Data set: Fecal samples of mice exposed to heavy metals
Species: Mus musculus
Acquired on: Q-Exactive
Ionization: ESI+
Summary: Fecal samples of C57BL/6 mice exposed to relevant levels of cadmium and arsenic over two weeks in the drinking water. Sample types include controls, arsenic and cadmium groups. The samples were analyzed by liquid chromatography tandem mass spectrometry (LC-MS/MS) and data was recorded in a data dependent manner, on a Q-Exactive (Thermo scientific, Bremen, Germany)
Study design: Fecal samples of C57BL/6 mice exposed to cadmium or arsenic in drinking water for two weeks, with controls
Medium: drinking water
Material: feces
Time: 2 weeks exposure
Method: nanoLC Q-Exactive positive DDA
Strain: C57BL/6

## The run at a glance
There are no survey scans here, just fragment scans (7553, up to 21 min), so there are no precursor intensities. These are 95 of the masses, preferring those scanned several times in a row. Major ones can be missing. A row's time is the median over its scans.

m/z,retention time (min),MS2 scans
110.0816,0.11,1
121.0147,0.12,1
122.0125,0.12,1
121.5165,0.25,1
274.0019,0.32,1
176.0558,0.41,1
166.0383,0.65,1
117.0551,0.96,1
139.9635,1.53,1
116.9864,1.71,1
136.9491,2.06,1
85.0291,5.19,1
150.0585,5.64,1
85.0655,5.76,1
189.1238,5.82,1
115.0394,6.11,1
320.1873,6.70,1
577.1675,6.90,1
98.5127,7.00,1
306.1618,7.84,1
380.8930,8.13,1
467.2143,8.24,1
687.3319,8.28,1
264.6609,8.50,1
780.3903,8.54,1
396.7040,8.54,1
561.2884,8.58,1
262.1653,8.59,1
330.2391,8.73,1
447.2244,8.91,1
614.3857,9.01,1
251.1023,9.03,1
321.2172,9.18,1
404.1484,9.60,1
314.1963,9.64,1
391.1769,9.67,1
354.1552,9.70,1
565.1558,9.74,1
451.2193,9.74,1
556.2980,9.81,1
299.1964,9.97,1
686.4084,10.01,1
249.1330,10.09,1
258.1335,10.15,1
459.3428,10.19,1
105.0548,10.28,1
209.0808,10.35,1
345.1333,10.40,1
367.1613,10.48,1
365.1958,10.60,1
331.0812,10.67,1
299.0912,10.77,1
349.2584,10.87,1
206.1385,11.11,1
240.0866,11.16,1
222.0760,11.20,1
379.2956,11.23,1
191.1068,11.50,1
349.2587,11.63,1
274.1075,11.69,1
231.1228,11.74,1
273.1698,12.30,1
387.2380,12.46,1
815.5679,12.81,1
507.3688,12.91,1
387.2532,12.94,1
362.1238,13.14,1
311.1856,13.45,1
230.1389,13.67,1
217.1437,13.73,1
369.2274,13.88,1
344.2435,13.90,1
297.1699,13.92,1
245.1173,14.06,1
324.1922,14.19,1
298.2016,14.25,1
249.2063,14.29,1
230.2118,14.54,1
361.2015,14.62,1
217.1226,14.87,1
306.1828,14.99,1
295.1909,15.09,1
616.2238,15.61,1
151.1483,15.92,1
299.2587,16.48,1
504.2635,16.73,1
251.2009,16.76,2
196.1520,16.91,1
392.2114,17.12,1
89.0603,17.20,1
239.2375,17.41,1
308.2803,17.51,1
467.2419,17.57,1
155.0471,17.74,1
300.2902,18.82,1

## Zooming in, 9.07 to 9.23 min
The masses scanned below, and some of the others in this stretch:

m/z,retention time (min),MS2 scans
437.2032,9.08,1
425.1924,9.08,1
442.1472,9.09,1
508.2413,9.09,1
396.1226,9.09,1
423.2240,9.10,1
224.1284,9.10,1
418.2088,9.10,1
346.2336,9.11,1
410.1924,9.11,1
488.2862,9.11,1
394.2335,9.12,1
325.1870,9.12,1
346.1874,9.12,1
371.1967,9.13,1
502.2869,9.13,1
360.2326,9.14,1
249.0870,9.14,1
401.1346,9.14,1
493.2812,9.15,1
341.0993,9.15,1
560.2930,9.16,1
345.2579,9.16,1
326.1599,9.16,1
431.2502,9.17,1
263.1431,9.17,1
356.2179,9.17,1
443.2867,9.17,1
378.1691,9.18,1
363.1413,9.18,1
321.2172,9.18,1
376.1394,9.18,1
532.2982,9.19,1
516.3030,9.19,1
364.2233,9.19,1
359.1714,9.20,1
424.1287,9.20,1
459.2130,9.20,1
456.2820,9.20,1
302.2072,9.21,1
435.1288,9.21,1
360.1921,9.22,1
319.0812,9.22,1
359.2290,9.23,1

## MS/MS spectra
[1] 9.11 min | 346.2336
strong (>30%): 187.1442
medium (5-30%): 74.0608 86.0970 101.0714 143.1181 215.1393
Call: Tentatively Thr-Ile-Leu, CCC(C)C(NC(=O)C(N)C(C)O)C(=O)NC(CC(C)C)C(=O)O or a related isomer (C16H31N3O5, [M+H]+). Class: Polypeptides.
Candidates for C16H31N3O5 [M+H]+, with the chance of each:
7% Thr-Ile-Leu, CCC(C)C(NC(=O)C(N)C(C)O)C(=O)NC(CC(C)C)C(=O)O
5% Thr-Ile-Ile, CCC(C)C(NC(=O)C(NC(=O)C(N)C(C)O)C(C)CC)C(=O)O
5% Thr-Leu-Leu, CC(C)CC(NC(=O)C(CC(C)C)NC(=O)C(N)C(C)O)C(=O)O
4% Thr-Leu-Ile, CCC(C)C(NC(=O)C(CC(C)C)NC(=O)C(N)C(C)O)C(=O)O
79% not listed
Assigned peaks:
m/z 74.0608 C3H8NO+
m/z 86.0970 C5H12N+
m/z 101.0714 C4H9N2O+
m/z 143.1181 C7H15N2O+
m/z 187.1442 C9H19N2O2+
m/z 215.1393 C10H19N2O3+

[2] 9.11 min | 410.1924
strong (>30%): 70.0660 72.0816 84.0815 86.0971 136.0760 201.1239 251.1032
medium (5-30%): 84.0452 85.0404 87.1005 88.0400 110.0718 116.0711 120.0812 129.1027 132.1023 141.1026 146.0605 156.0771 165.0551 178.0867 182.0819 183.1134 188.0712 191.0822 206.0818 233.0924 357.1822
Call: Tentatively Asp-Leu-Tyr, CC(C)CC(NC(=O)C(N)CC(=O)O)C(=O)NC(Cc1ccc(O)cc1)C(=O)O or a related isomer (C19H27N3O7, [M+H]+). Class: Polypeptides.
Assigned peaks:
m/z 70.0660 C4H8N+
m/z 72.0816 C4H10N+
m/z 84.0452 C4H6NO+
m/z 84.0815 C5H10N+
m/z 85.0404 C3H5N2O+
m/z 86.0971 C5H12N+
m/z 88.0400 C3H6NO2+
m/z 110.0718 C5H8N3+
m/z 116.0711 C5H10NO2+
m/z 120.0812 C8H10N+
m/z 129.1027 C6H13N2O+
m/z 132.1023 C6H14NO2+
m/z 136.0760 C8H10NO+
m/z 141.1026 C7H13N2O+
m/z 146.0605 C9H8NO+
m/z 156.0771 C6H10N3O2+
m/z 165.0551 C9H9O3+
m/z 178.0867 C10H12NO2+
m/z 182.0819 C9H12NO3+
m/z 183.1134 C9H15N2O2+
m/z 188.0712 C11H10NO2+
m/z 191.0822 C10H11N2O2+
m/z 201.1239 C9H17N2O3+
m/z 206.0818 C11H12NO3+
m/z 233.0924 C12H13N2O3+
m/z 251.1032 C12H15N2O4+

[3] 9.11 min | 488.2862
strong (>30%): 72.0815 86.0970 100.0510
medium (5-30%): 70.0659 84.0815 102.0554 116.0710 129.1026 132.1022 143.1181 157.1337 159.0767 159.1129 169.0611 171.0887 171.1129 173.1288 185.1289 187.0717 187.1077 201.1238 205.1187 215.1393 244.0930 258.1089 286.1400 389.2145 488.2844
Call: Small ions: 169.0611 C7H9N2O3+, 159.0767 C6H11N2O3+, 116.0710 C5H10NO2+, 102.0554 C4H8NO2+, 100.0510 C3H6N3O+, 86.0970 C5H12N+, 84.0815 C5H10N+, 72.0815 C4H10N+, 70.0659 C4H8N+. Commonly read as 86.0970 (leucine or isoleucine immonium), 70.0659 (proline immonium), though other structures fit. Formula: undetermined. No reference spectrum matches.

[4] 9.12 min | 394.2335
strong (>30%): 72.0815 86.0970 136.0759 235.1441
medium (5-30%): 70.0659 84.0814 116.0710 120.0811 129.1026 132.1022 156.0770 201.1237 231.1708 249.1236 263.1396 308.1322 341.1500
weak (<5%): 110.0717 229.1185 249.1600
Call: Ion C20H32N3O5+, likely [M+H]+ of C20H31N3O5; structure open.
Candidates for C20H31N3O5 [M+H]+, with the chance of each:
7% Tyr-Val-Leu, CC(C)CC(NC(=O)C(NC(=O)C(N)Cc1ccc(O)cc1)C(C)C)C(=O)O
3% Val-Tyr-Ile, CCC(C)C(NC(=O)C(Cc1ccc(O)cc1)NC(=O)C(N)C(C)C)C(=O)O
90% not listed
Assigned peaks:
m/z 70.0659 C4H8N+
m/z 72.0815 C4H10N+
m/z 84.0814 C5H10N+
m/z 86.0970 C5H12N+
m/z 110.0717 C5H8N3+
m/z 116.0710 C5H10NO2+
m/z 120.0811 C8H10N+
m/z 129.1026 C6H13N2O+
m/z 132.1022 C6H14NO2+
m/z 136.0759 C8H10NO+
m/z 156.0770 C6H10N3O2+
m/z 201.1237 C9H17N2O3+
m/z 229.1185 C10H17N2O4+
m/z 231.1708 C11H23N2O3+
m/z 235.1441 C13H19N2O2+
m/z 249.1236 C13H17N2O3+
m/z 249.1600 C14H21N2O2+
m/z 263.1396 C14H19N2O3+

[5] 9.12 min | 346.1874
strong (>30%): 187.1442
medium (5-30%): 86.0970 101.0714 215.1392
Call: Ion C17H24N5O3+, likely [M+H]+ of C17H23N5O3; structure open. This scan alone may not settle the call.
Candidates for C17H23N5O3 [M+H]+, with the chance of each:
13% N=C(N)NCCCC(NC(=O)CCc1c[nH]c2ccccc12)C(=O)O (in silico)
87% not listed
Assigned peaks:
m/z 86.0970 C5H12N+
m/z 101.0714 C4H9N2O+
m/z 187.1442 C9H19N2O2+
m/z 215.1392 C10H19N2O3+

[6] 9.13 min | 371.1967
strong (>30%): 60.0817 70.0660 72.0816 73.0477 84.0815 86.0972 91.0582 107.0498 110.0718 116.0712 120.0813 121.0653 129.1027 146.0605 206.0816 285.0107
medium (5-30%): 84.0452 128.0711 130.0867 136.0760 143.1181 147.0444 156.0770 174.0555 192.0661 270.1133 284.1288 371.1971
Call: Ion C21H27N2O4+, likely [M]+ of C21H27N2O4; structure open. Class: Carboxylic acids and derivatives.
Candidates for C21H27N2O4 [M]+, with the chance of each:
22% C[N+](C)(C)C(Cc1ccc(O)cc1)C(=O)NC(Cc1ccccc1)C(=O)O (in silico)
78% not listed
Assigned peaks:
m/z 60.0817 C3H10N+
m/z 70.0660 C4H8N+
m/z 72.0816 C4H10N+
m/z 84.0452 C4H6NO+
m/z 84.0815 C5H10N+
m/z 86.0972 C5H12N+
m/z 107.0498 C7H7O+
m/z 116.0712 C5H10NO2+
m/z 120.0813 C8H10N+
m/z 121.0653 C8H9O+
m/z 128.0711 C6H10NO2+
m/z 129.1027 C6H13N2O+
m/z 130.0867 C6H12NO2+
m/z 136.0760 C8H10NO+
m/z 143.1181 C7H15N2O+
m/z 146.0605 C9H8NO+
m/z 147.0444 C9H7O2+
m/z 174.0555 C10H8NO2+
m/z 192.0661 C10H10NO3+
m/z 206.0816 C11H12NO3+
m/z 270.1133 C16H16NO3+
m/z 284.1288 C17H18NO3+
m/z 371.1971 C21H27N2O4+ precursor

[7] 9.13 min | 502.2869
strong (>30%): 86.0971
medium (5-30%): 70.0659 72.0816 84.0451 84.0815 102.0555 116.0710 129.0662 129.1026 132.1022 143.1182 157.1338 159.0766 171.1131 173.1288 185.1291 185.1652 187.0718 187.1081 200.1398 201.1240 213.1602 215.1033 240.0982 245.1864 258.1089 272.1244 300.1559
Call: Tentative composition C22H40N5O8+. This ion alone may not settle the call.
Assigned peaks:
m/z 70.0659 C4H8N+
m/z 72.0816 C4H10N+
m/z 84.0451 C4H6NO+
m/z 84.0815 C5H10N+
m/z 86.0971 C5H12N+
m/z 102.0555 C4H8NO2+
m/z 116.0710 C5H10NO2+
m/z 129.0662 C5H9N2O2+
m/z 129.1026 C6H13N2O+
m/z 132.1022 C6H14NO2+
m/z 143.1182 C7H15N2O+
m/z 157.1338 C8H17N2O+
m/z 159.0766 C6H11N2O3+
m/z 171.1131 C8H15N2O2+
m/z 173.1288 C8H17N2O2+
m/z 185.1291 C9H17N2O2+
m/z 185.1652 C10H21N2O+
m/z 187.0718 C7H11N2O4+
m/z 187.1081 C8H15N2O3+
m/z 200.1398 C9H18N3O2+
m/z 201.1240 C9H17N2O3+
m/z 213.1602 C11H21N2O2+
m/z 215.1033 C9H15N2O4+
m/z 240.0982 C10H14N3O4+
m/z 245.1864 C12H25N2O3+
m/z 258.1089 C10H16N3O5+
m/z 272.1244 C11H18N3O5+
m/z 300.1559 C13H22N3O5+

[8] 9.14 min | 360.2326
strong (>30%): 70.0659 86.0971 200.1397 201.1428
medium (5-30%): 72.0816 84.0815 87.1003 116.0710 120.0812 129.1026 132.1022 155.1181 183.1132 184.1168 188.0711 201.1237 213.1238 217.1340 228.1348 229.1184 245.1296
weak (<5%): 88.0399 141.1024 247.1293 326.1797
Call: Small ions: 120.0812 C8H10N+, 116.0710 C5H10NO2+, 86.0971 C5H12N+, 84.0815 C5H10N+, 72.0816 C4H10N+, 70.0659 C4H8N+. Commonly read as 86.0971 (leucine or isoleucine immonium), 70.0659 (proline immonium), though other structures fit. Formula: undetermined. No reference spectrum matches.

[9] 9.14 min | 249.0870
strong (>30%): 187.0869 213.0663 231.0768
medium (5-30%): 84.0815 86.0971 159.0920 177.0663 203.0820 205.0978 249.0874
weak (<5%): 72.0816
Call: Ion C12H13N2O4+, likely [M+H]+ of C12H12N2O4; structure open.
Assigned peaks:
m/z 159.0920 C10H11N2+
m/z 177.0663 C9H9N2O2+
m/z 187.0869 C11H11N2O+
m/z 203.0820 C11H11N2O2+
m/z 205.0978 C11H13N2O2+
m/z 213.0663 C12H9N2O2+
m/z 231.0768 C12H11N2O3+
m/z 249.0874 C12H13N2O4+ precursor

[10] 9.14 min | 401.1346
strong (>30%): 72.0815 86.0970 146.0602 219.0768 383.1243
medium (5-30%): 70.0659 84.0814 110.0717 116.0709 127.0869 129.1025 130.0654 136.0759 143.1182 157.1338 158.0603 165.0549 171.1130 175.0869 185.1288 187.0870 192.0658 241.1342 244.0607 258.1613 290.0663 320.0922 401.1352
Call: Mass differences fit H2O to 383.1243. Formula candidates: C20H21N2O7+ 0.84. If right, neutral C20H20N2O7, [M+H]+. Under C20H21N2O7+: assigned ions: 383.1243 C20H19N2O6+, 320.0922 C19H14NO4+, 290.0663 C14H12NO6+, 244.0607 C13H10NO4+, 241.1342 C15H17N2O+, 219.0768 C11H11N2O3+, 192.0658 C10H10NO3+, 187.0870 C11H11N2O+, 175.0869 C10H11N2O+, 171.1130 C8H15N2O2+, 165.0549 C9H9O3+, 158.0603 C10H8NO+, 146.0602 C9H8NO+, 136.0759 C8H10NO+, 130.0654 C9H8N+, 129.1025 C6H13N2O+, 127.0869 C6H11N2O+, 116.0709 C5H10NO2+, 86.0970 C5H12N+, 84.0814 C5H10N+, 72.0815 C4H10N+, 70.0659 C4H8N+. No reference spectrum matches.

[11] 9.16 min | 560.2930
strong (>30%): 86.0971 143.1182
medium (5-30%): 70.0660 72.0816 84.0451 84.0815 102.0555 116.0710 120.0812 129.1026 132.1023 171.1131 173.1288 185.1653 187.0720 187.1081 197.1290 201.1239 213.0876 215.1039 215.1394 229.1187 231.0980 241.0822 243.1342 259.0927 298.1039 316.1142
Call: Ion C24H42N5O10+, likely [M+H]+ of C24H41N5O10; structure open.
Assigned peaks:
m/z 70.0660 C4H8N+
m/z 72.0816 C4H10N+
m/z 84.0451 C4H6NO+
m/z 84.0815 C5H10N+
m/z 86.0971 C5H12N+
m/z 102.0555 C4H8NO2+
m/z 116.0710 C5H10NO2+
m/z 120.0812 C8H10N+
m/z 129.1026 C6H13N2O+
m/z 132.1023 C6H14NO2+
m/z 143.1182 C7H15N2O+
m/z 171.1131 C8H15N2O2+
m/z 173.1288 C8H17N2O2+
m/z 185.1653 C10H21N2O+
m/z 187.0720 C7H11N2O4+
m/z 187.1081 C8H15N2O3+
m/z 197.1290 C10H17N2O2+
m/z 201.1239 C9H17N2O3+
m/z 213.0876 C9H13N2O4+
m/z 215.1039 C9H15N2O4+
m/z 215.1394 C10H19N2O3+
m/z 229.1187 C10H17N2O4+
m/z 231.0980 C9H15N2O5+
m/z 241.0822 C10H13N2O5+
m/z 243.1342 C11H19N2O4+
m/z 259.0927 C10H15N2O6+
m/z 298.1039 C12H16N3O6+
m/z 316.1142 C12H18N3O7+

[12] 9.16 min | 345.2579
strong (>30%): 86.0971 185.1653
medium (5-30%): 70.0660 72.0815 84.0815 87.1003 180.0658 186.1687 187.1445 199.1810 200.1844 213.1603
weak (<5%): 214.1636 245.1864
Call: Small ions: 86.0971 C5H12N+, 84.0815 C5H10N+, 72.0815 C4H10N+, 70.0660 C4H8N+. Commonly read as 86.0971 (leucine or isoleucine immonium), though other structures fit. Formula: undetermined. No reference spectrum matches.

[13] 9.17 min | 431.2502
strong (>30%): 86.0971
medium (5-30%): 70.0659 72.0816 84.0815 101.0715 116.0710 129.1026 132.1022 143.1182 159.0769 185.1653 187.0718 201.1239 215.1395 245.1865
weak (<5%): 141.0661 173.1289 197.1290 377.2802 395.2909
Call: Ion C19H35N4O7+, likely [M+H]+ of C19H34N4O7; structure open.
Assigned peaks:
m/z 70.0659 C4H8N+
m/z 72.0816 C4H10N+
m/z 84.0815 C5H10N+
m/z 86.0971 C5H12N+
m/z 101.0715 C4H9N2O+
m/z 116.0710 C5H10NO2+
m/z 129.1026 C6H13N2O+
m/z 132.1022 C6H14NO2+
m/z 141.0661 C6H9N2O2+
m/z 143.1182 C7H15N2O+
m/z 159.0769 C6H11N2O3+
m/z 173.1289 C8H17N2O2+
m/z 185.1653 C10H21N2O+
m/z 187.0718 C7H11N2O4+
m/z 197.1290 C10H17N2O2+
m/z 201.1239 C9H17N2O3+
m/z 215.1395 C10H19N2O3+
m/z 245.1865 C12H25N2O3+

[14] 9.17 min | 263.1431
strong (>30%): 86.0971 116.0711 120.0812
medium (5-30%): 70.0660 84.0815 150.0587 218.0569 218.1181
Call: The ion is C11H23N2O3S+. This scan alone may not settle the call.
Assigned peaks:
m/z 70.0660 C4H8N+
m/z 84.0815 C5H10N+
m/z 86.0971 C5H12N+
m/z 116.0711 C5H10NO2+
m/z 120.0812 C8H10N+
m/z 150.0587 C5H12NO2S+

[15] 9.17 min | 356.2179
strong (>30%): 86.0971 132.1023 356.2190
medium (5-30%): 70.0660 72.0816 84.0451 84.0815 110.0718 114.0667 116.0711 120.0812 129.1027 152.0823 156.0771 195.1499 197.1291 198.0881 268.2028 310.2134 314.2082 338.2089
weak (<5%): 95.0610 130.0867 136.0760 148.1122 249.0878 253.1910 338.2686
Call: The ion is C17H30N3O5+.
Assigned peaks:
m/z 70.0660 C4H8N+
m/z 72.0816 C4H10N+
m/z 84.0451 C4H6NO+
m/z 84.0815 C5H10N+
m/z 86.0971 C5H12N+
m/z 95.0610 C5H7N2+
m/z 110.0718 C5H8N3+
m/z 114.0667 C4H8N3O+
m/z 116.0711 C5H10NO2+
m/z 120.0812 C8H10N+
m/z 129.1027 C6H13N2O+
m/z 130.0867 C6H12NO2+
m/z 132.1023 C6H14NO2+
m/z 136.0760 C8H10NO+
m/z 148.1122 C10H14N+
m/z 152.0823 C7H10N3O+
m/z 156.0771 C6H10N3O2+
m/z 195.1499 C11H19N2O+
m/z 197.1291 C10H17N2O2+
m/z 198.0881 C8H12N3O3+
m/z 253.1910 C14H25N2O2+
m/z 268.2028 C14H26N3O2+
m/z 310.2134 C16H28N3O3+
m/z 314.2082 C15H28N3O4+
m/z 338.2089 C17H28N3O4+
m/z 356.2190 C17H30N3O5+ precursor

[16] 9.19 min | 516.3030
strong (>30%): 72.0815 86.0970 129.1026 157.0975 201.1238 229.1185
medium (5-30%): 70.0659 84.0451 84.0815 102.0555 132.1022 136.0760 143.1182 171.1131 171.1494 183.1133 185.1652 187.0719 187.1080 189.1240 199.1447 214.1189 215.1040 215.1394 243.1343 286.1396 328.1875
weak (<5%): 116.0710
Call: Ion C23H42N5O8+, likely [M+H]+ of C23H41N5O8; structure open.
Assigned peaks:
m/z 70.0659 C4H8N+
m/z 72.0815 C4H10N+
m/z 84.0451 C4H6NO+
m/z 84.0815 C5H10N+
m/z 86.0970 C5H12N+
m/z 102.0555 C4H8NO2+
m/z 116.0710 C5H10NO2+
m/z 129.1026 C6H13N2O+
m/z 132.1022 C6H14NO2+
m/z 136.0760 C8H10NO+
m/z 143.1182 C7H15N2O+
m/z 157.0975 C7H13N2O2+
m/z 171.1131 C8H15N2O2+
m/z 171.1494 C9H19N2O+
m/z 183.1133 C9H15N2O2+
m/z 185.1652 C10H21N2O+
m/z 187.0719 C7H11N2O4+
m/z 187.1080 C8H15N2O3+
m/z 189.1240 C8H17N2O3+
m/z 199.1447 C10H19N2O2+
m/z 201.1238 C9H17N2O3+
m/z 214.1189 C9H16N3O3+
m/z 215.1040 C9H15N2O4+
m/z 215.1394 C10H19N2O3+
m/z 229.1185 C10H17N2O4+
m/z 243.1343 C11H19N2O4+
m/z 286.1396 C12H20N3O5+
m/z 328.1875 C15H26N3O5+

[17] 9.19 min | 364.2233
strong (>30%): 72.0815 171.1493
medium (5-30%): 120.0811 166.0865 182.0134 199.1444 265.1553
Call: [M+H]+ of C19H29N3O4; probably Val-Val-Phe, CC(C)C(N)C(=O)NC(C(=O)NC(Cc1ccccc1)C(=O)O)C(C)C or a near isomer.
Assigned peaks:
m/z 72.0815 C4H10N+
m/z 120.0811 C8H10N+
m/z 166.0865 C9H12NO2+
m/z 171.1493 C9H19N2O+
m/z 199.1444 C10H19N2O2+
m/z 265.1553 C14H21N2O3+

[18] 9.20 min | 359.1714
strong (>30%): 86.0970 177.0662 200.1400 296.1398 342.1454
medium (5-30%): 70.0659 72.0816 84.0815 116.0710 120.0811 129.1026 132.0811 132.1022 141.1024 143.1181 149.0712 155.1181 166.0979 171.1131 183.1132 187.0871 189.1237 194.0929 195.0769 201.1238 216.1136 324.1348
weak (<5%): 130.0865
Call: Ion C18H23N4O4+, likely [M+H]+ of C18H22N4O4; structure open. Class: Carboxylic acids and derivatives.
Candidates for C18H22N4O4 [M+H]+, with the chance of each:
24% NCC(=O)NC(Cc1c[nH]c2ccccc12)C(=O)N1CCCC1C(=O)O
5% NC(Cc1c[nH]c2ccccc12)C(=O)NCC(=O)N1CCCC1C(=O)O
71% not listed
Assigned peaks:
m/z 70.0659 C4H8N+
m/z 72.0816 C4H10N+
m/z 84.0815 C5H10N+
m/z 86.0970 C5H12N+
m/z 116.0710 C5H10NO2+
m/z 120.0811 C8H10N+
m/z 129.1026 C6H13N2O+
m/z 130.0865 C6H12NO2+
m/z 132.0811 C9H10N+
m/z 132.1022 C6H14NO2+
m/z 141.1024 C7H13N2O+
m/z 143.1181 C7H15N2O+
m/z 149.0712 C8H9N2O+
m/z 155.1181 C8H15N2O+
m/z 166.0979 C8H12N3O+
m/z 171.1131 C8H15N2O2+
m/z 177.0662 C9H9N2O2+
m/z 183.1132 C9H15N2O2+
m/z 187.0871 C11H11N2O+
m/z 189.1237 C8H17N2O3+
m/z 194.0929 C9H12N3O2+
m/z 195.0769 C9H11N2O3+
m/z 200.1400 C9H18N3O2+
m/z 201.1238 C9H17N2O3+
m/z 216.1136 C12H14N3O+
m/z 296.1398 C17H18N3O2+
m/z 324.1348 C18H18N3O3+
m/z 342.1454 C18H20N3O4+

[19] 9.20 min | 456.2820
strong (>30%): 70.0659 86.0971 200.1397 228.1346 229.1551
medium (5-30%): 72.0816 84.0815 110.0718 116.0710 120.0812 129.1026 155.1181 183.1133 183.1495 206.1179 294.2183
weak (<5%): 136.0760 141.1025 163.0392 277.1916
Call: Ion C21H38N5O6+, likely [M+H]+ of C21H37N5O6; structure open.
Assigned peaks:
m/z 70.0659 C4H8N+
m/z 72.0816 C4H10N+
m/z 84.0815 C5H10N+
m/z 86.0971 C5H12N+
m/z 110.0718 C5H8N3+
m/z 116.0710 C5H10NO2+
m/z 120.0812 C8H10N+
m/z 129.1026 C6H13N2O+
m/z 136.0760 C8H10NO+
m/z 141.1025 C7H13N2O+
m/z 155.1181 C8H15N2O+
m/z 163.0392 C9H7O3+
m/z 183.1133 C9H15N2O2+
m/z 183.1495 C10H19N2O+
m/z 200.1397 C9H18N3O2+
m/z 206.1179 C12H16NO2+
m/z 228.1346 C10H18N3O3+
m/z 229.1551 C11H21N2O3+
m/z 277.1916 C16H25N2O2+
m/z 294.2183 C16H28N3O2+

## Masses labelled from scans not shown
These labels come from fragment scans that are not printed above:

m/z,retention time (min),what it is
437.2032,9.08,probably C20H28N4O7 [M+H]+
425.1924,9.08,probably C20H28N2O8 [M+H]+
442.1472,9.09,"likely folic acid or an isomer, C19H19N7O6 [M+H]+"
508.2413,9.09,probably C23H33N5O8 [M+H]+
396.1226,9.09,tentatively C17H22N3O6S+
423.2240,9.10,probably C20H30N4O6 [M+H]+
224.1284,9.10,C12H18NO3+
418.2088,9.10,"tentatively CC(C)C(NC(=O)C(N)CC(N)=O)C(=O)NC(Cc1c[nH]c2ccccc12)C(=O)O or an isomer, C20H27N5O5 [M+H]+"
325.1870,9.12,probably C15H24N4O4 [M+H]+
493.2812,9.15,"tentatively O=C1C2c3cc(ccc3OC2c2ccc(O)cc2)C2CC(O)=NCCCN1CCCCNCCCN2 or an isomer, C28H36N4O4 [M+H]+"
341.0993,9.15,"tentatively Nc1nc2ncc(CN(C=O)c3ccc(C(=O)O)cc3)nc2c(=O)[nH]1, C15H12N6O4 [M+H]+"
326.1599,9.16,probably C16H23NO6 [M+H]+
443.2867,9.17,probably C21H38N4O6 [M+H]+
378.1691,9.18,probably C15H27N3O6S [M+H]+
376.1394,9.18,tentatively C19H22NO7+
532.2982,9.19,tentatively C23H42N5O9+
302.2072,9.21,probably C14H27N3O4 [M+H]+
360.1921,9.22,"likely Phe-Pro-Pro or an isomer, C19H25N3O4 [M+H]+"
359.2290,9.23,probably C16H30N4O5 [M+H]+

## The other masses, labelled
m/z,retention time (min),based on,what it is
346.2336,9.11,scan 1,"tentatively Thr-Ile-Leu or an isomer, C16H31N3O5 [M+H]+"
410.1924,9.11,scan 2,"tentatively Asp-Leu-Tyr or an isomer, C19H27N3O7 [M+H]+"
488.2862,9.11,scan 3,unknown
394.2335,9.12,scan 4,probably C20H31N3O5 [M+H]+
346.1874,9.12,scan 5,probably C17H23N5O3 [M+H]+
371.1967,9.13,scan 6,probably C21H27N2O4 [M]+
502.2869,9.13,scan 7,tentatively C22H40N5O8+
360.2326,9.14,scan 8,unknown
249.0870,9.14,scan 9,probably C12H12N2O4 [M+H]+
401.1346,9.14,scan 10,unknown
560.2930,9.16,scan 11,probably C24H41N5O10 [M+H]+
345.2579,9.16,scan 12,unknown
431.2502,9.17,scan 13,probably C19H34N4O7 [M+H]+
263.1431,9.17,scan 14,probably C11H23N2O3S+
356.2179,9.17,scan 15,C17H30N3O5+
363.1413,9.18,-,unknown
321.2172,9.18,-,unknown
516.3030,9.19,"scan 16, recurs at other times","probably C23H41N5O8 [M+H]+ (perhaps background, or a peak's tail)"
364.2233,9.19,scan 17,"likely Val-Val-Phe or an isomer, C19H29N3O4 [M+H]+"
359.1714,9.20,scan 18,probably C18H22N4O4 [M+H]+
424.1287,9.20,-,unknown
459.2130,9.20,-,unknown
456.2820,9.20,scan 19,probably C21H37N5O6 [M+H]+
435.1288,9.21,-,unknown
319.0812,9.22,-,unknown